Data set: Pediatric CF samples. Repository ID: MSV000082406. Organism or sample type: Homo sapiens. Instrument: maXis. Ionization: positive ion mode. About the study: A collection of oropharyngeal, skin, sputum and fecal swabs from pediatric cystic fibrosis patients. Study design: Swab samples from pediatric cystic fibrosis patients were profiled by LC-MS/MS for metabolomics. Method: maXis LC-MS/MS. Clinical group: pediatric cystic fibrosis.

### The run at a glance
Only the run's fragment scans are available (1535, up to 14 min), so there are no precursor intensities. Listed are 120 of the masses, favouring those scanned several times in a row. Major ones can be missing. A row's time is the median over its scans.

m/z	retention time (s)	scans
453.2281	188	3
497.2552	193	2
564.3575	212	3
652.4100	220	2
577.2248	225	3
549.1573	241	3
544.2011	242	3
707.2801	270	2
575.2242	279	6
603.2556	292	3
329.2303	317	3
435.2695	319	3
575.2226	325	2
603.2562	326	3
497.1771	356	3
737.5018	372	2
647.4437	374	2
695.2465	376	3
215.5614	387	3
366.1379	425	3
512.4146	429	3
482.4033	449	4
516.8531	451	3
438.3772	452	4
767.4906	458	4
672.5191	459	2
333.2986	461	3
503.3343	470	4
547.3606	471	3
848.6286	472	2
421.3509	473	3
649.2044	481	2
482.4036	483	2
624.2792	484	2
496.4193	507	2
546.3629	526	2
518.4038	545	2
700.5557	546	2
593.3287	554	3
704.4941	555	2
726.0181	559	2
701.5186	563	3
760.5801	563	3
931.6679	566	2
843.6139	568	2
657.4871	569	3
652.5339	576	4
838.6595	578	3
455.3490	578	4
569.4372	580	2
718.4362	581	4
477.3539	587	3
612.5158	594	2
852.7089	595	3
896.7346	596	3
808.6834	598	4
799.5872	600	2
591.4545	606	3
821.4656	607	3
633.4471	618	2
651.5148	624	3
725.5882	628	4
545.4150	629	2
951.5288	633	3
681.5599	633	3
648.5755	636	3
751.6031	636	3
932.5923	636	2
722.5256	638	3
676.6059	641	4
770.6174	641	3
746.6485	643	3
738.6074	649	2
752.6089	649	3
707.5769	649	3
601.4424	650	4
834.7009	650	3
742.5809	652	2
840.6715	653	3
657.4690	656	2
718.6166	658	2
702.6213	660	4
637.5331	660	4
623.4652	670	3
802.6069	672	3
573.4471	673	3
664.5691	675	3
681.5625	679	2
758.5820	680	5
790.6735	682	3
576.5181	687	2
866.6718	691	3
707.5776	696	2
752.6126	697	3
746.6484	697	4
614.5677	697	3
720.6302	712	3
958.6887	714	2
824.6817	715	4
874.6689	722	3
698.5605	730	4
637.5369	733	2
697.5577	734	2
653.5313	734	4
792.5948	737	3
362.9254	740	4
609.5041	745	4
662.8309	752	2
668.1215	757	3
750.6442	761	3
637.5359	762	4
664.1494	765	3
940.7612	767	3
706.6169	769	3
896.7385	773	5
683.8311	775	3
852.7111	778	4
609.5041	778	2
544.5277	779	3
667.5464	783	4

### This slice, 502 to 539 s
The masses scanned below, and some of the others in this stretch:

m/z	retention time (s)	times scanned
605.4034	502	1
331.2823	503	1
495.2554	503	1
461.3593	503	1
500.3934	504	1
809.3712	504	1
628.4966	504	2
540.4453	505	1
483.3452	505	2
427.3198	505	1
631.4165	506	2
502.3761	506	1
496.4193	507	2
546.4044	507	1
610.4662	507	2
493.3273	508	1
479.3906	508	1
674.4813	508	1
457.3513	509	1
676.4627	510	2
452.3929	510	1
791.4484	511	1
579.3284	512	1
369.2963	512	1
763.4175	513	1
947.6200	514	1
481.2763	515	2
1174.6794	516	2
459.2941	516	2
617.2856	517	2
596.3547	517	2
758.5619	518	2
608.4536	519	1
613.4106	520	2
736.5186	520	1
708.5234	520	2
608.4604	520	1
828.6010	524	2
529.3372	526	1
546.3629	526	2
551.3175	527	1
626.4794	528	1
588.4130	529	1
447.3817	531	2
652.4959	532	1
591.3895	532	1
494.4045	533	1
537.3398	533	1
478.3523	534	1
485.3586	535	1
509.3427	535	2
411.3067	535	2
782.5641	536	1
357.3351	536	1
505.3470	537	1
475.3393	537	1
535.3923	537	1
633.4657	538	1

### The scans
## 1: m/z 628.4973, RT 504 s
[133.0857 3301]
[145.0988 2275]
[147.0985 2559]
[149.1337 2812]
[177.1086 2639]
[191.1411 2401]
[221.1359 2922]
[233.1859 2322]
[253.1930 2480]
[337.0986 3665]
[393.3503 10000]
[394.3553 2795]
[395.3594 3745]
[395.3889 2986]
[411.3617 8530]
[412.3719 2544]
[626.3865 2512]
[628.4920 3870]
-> Ion formula probably C32H70NO10+. This scan alone may not settle the call.

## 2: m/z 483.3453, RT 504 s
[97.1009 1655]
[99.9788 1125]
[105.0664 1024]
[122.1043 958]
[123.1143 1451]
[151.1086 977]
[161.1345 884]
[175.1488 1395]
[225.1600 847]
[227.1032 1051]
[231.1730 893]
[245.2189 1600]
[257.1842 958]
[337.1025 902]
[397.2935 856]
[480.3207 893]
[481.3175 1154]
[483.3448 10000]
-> Ion formula probably C31H47O4+.

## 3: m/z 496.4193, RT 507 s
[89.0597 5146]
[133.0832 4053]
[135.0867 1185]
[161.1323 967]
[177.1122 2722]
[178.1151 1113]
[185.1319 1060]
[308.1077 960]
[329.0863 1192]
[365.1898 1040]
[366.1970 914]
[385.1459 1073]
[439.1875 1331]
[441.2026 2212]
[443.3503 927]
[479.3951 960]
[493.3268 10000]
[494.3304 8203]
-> Ion formula probably C26H58NO7+. Some main peaks are unassigned, so the spectrum may be mixed.

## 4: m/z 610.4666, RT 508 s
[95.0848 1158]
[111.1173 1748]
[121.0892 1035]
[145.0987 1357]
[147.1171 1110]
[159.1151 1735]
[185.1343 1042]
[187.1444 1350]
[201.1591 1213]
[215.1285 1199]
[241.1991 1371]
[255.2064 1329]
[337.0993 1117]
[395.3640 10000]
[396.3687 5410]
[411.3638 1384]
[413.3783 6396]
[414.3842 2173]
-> The ion is C35H64NO7+. This scan alone may not settle the call.

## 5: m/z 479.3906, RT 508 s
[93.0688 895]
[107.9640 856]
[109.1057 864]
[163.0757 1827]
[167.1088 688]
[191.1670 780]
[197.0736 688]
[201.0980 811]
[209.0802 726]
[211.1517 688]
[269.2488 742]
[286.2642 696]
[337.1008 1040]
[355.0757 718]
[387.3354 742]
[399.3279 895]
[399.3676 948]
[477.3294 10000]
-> Fragments with one fitting formula: 93.0688 C7H9+.

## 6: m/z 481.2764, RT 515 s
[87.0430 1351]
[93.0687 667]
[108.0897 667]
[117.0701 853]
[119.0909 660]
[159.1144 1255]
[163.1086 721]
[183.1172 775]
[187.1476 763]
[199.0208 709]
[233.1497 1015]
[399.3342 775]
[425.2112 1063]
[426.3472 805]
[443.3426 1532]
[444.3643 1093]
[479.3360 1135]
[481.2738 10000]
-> Ion formula probably C24H42NaO8+. Another ion of the same compound would help confirm this.

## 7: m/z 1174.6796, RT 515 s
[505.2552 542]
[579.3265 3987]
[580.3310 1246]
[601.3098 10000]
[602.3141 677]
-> Ion formula probably C56H106NO20P2+. Another ion of the same compound would help confirm this. Some main peaks are unassigned, so the spectrum may be mixed.

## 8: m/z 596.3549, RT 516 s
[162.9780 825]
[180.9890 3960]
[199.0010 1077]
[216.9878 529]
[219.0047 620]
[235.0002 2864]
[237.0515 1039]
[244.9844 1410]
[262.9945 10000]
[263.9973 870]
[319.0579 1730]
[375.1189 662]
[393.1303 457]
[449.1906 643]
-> Ion formula probably C28H55NO10P+.
Fragment ions:
- 262.9945: C8H8O8P+
- 244.9844: C8H6O7P+
- 237.0515: C8H14O6P+
- 235.0002: C7H8O7P+
- 219.0047: C7H8O6P+
- 180.9890: C4H6O6P+
- 162.9780: C4H4O5P+

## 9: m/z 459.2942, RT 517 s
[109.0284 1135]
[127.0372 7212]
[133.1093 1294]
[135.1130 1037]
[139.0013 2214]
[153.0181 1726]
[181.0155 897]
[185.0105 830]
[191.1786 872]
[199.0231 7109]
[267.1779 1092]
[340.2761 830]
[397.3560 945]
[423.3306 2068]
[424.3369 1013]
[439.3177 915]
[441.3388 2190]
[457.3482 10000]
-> Ion formula probably C24H43O8+. Some main peaks are unassigned, so the spectrum may be mixed.

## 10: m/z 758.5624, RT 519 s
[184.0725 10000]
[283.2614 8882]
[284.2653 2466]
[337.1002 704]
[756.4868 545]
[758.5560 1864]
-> C42H81NO8P+; most likely C42H80NO8P as [M+H]+. No structure assigned. This scan alone may not settle the call.
Fragment ions:
- 283.2614: C18H35O2+
- 184.0725: C5H15NO4P+

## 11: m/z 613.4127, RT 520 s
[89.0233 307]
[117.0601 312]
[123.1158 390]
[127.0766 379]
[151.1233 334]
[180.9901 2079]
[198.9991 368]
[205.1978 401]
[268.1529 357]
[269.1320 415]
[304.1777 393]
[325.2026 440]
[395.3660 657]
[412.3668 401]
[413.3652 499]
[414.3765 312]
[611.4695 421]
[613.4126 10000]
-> Fragments with one fitting formula: 151.1233 C9H15N2+, 123.1158 C9H15+, 89.0233 C3H5O3+.

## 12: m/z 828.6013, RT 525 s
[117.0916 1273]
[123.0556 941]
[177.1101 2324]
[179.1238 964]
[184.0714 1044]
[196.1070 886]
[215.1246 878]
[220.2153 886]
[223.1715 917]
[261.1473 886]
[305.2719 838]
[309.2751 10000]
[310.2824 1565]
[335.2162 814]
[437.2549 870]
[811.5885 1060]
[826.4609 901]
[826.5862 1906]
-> The ion is C42H86NO14+. This scan alone may not settle the call. Some main peaks are unassigned, so the spectrum may be mixed.

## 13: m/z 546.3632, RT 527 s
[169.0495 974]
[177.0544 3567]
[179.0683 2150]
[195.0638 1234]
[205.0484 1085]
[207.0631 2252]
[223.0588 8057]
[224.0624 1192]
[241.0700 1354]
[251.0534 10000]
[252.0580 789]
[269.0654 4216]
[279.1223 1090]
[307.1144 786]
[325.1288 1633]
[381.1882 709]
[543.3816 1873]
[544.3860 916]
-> C28H52NO9+; most likely C28H48O9 as [M+NH4]+. No structure assigned.
Fragment ions:
- 279.1223: C15H19O5+
- 269.0654: C12H13O7+
- 251.0534: C12H11O6+
- 241.0700: C11H13O6+
- 223.0588: C11H11O5+
- 205.0484: C11H9O4+
- 195.0638: C10H11O4+
- 177.0544: C10H9O3+
- 169.0495: C8H9O4+

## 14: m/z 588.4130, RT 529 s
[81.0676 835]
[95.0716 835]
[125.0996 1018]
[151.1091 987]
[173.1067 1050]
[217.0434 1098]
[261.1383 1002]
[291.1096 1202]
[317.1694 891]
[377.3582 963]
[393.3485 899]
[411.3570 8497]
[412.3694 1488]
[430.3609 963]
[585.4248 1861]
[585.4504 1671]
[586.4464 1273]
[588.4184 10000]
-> Fragments with one fitting formula: 173.1067 C11H13N2+.

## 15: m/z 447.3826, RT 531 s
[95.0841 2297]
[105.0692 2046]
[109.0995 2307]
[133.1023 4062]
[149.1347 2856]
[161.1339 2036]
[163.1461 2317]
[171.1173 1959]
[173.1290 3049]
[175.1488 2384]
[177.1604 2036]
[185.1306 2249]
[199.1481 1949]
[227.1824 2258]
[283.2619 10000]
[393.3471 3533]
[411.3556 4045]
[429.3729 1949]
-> The ion is C29H51O3+.

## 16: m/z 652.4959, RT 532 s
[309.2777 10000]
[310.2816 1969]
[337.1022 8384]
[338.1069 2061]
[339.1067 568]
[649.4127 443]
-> [M+NH4]+ of C34H66O10; a weak lead is CCCCCCCCC=CCCCCCCCC(=O)OCCOCCOCCOCCOCCOCCOCCOCCO or something close to it.

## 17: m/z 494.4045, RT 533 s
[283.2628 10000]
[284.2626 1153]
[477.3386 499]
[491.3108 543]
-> The ion is C26H56NO7+. Some main peaks are unassigned, so the spectrum may be mixed.

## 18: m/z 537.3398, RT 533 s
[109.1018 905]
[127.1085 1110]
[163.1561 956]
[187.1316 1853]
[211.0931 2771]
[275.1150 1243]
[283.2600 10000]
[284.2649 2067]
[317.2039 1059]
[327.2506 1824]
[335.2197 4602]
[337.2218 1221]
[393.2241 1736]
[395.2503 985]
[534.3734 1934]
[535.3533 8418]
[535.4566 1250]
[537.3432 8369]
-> Ion formula probably C30H49O8+. Some main peaks are unassigned, so the spectrum may be mixed.

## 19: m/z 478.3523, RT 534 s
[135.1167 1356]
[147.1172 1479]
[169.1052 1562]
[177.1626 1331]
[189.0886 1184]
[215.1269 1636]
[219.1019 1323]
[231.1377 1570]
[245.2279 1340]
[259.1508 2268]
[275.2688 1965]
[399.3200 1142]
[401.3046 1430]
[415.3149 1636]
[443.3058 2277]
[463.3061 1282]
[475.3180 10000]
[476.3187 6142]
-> Ion formula probably C28H48NO5+. This scan alone may not settle the call.

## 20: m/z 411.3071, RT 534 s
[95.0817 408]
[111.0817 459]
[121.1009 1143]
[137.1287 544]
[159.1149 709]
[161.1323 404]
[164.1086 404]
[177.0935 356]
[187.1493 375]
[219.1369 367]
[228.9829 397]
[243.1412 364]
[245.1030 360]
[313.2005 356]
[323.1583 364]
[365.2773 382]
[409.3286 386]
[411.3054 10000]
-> Fragments with one fitting formula: 161.1323 C12H17+, 121.1009 C9H13+.

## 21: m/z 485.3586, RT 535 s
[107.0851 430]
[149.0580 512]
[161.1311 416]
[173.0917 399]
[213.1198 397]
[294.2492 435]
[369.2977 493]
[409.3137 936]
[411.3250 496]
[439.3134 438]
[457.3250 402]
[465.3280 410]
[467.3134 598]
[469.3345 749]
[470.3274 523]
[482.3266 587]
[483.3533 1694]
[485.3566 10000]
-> Fragments with one fitting formula: 173.0917 C7H13N2O3+, 107.0851 C8H11+.

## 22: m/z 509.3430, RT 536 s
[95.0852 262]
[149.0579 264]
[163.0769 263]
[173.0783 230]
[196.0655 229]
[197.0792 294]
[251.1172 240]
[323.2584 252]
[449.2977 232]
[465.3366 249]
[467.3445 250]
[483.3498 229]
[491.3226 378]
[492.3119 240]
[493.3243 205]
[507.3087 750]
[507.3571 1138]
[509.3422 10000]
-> Ion formula probably C27H50NaO7+. Another ion of the same compound would help confirm this.

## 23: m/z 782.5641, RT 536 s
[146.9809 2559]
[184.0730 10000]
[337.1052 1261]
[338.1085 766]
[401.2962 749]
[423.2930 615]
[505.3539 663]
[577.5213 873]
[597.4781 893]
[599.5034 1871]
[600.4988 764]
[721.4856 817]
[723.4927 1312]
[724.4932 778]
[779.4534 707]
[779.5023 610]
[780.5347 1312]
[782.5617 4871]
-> Ion formula probably C42H82NNaO8P+. Likely class: Glycerophospholipids.
Fragment ions:
- 782.5617: C42H82NNaO8P+ (precursor)
- 723.4927: C39H73NaO8P+ (C3H9N lost)
- 599.5034: C39H67O4+
- 146.9809: C2H5NaO4P+

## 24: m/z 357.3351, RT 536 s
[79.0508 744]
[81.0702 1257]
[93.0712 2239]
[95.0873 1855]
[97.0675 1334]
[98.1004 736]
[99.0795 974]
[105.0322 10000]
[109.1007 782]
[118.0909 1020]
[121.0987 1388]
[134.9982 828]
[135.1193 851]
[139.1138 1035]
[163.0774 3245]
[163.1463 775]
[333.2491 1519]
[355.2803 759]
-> Ion formula probably C22H45O3+. This scan alone may not settle the call.

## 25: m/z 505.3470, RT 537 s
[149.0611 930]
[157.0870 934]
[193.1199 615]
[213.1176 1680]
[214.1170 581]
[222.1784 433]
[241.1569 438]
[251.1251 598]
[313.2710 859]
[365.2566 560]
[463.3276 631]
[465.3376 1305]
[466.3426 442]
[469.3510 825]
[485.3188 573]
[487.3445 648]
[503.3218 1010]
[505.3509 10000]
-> Ion formula probably C28H50NaO6+. Another ion of the same compound would help confirm this.

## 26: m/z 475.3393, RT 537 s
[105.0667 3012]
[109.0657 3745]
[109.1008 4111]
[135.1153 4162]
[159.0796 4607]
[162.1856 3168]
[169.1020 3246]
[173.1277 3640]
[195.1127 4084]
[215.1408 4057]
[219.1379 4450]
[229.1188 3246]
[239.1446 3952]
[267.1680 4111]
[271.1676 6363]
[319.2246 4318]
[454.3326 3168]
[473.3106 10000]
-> Ion formula probably C29H47O5+. This scan alone may not settle the call.

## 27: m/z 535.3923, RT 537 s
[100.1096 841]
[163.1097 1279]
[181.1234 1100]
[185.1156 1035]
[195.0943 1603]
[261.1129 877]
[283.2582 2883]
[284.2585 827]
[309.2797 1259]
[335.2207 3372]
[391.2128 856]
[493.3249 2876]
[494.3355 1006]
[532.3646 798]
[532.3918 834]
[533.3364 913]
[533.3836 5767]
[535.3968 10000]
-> Unknown.

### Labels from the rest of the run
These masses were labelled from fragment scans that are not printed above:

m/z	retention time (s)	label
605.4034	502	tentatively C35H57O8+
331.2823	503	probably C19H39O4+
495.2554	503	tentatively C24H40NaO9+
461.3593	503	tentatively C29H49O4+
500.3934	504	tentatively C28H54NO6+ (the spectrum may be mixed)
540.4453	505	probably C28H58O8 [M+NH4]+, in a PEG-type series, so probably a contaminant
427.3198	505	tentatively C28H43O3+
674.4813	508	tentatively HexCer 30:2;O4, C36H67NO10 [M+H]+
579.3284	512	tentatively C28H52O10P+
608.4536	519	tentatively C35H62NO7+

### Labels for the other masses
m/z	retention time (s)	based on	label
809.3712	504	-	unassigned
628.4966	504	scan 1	tentatively C32H70NO10+, in a PEG-type series, so probably a contaminant
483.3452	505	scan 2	tentatively C31H47O4+
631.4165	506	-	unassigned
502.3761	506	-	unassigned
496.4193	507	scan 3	tentatively C26H58NO7+ (the spectrum may be mixed), in a PEG-type series, so probably a contaminant
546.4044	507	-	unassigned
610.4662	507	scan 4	probably C35H64NO7+
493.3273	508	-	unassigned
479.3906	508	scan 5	unassigned
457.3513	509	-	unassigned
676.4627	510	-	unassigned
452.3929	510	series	likely an ethoxylated polymer, in a series with steps of C2H4O
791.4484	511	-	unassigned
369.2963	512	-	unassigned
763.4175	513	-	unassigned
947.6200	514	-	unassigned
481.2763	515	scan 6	tentatively C24H42NaO8+
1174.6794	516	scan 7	tentatively C56H106NO20P2+ (the spectrum may be mixed)
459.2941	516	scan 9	tentatively C24H43O8+ (the spectrum may be mixed)
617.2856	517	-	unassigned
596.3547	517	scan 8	tentatively C28H55NO10P+
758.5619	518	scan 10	probably C42H80NO8P [M+H]+
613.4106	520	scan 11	unassigned
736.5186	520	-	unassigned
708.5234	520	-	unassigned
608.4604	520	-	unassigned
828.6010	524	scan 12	probably C42H86NO14+ (the spectrum may be mixed)
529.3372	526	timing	probably [M+H]+ of the molecule that gives 546.3629 (C28H48O9)
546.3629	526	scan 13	probably C28H48O9 [M+NH4]+
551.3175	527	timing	probably [M+Na]+ of the molecule that gives 546.3629 (C28H48O9)
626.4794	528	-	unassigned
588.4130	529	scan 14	unassigned
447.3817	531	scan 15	probably C29H51O3+
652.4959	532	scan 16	tentatively CCCCCCCCC=CCCCCCCCC(=O)OCCOCCOCCOCCOCCOCCOCCOCCO or an isomer, C34H66O10 [M+NH4]+, usually a lab contaminant
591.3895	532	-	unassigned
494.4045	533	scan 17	probably C26H56NO7+ (the spectrum may be mixed)
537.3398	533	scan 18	tentatively C30H49O8+ (the spectrum may be mixed)
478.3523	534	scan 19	tentatively C28H48NO5+
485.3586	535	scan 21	unassigned
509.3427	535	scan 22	tentatively C27H50NaO7+
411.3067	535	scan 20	unassigned
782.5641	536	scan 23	tentatively C42H82NNaO8P+
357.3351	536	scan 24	tentatively C22H45O3+
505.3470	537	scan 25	tentatively C28H50NaO6+
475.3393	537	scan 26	tentatively C29H47O5+
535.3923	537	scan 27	unassigned
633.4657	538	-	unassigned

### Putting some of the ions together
- At 526 s, 3 masses probably come from one molecule, C28H48O9: 546.3629 [M+NH4]+, 529.3372 [M+H]+ and 551.3175 [M+Na]+.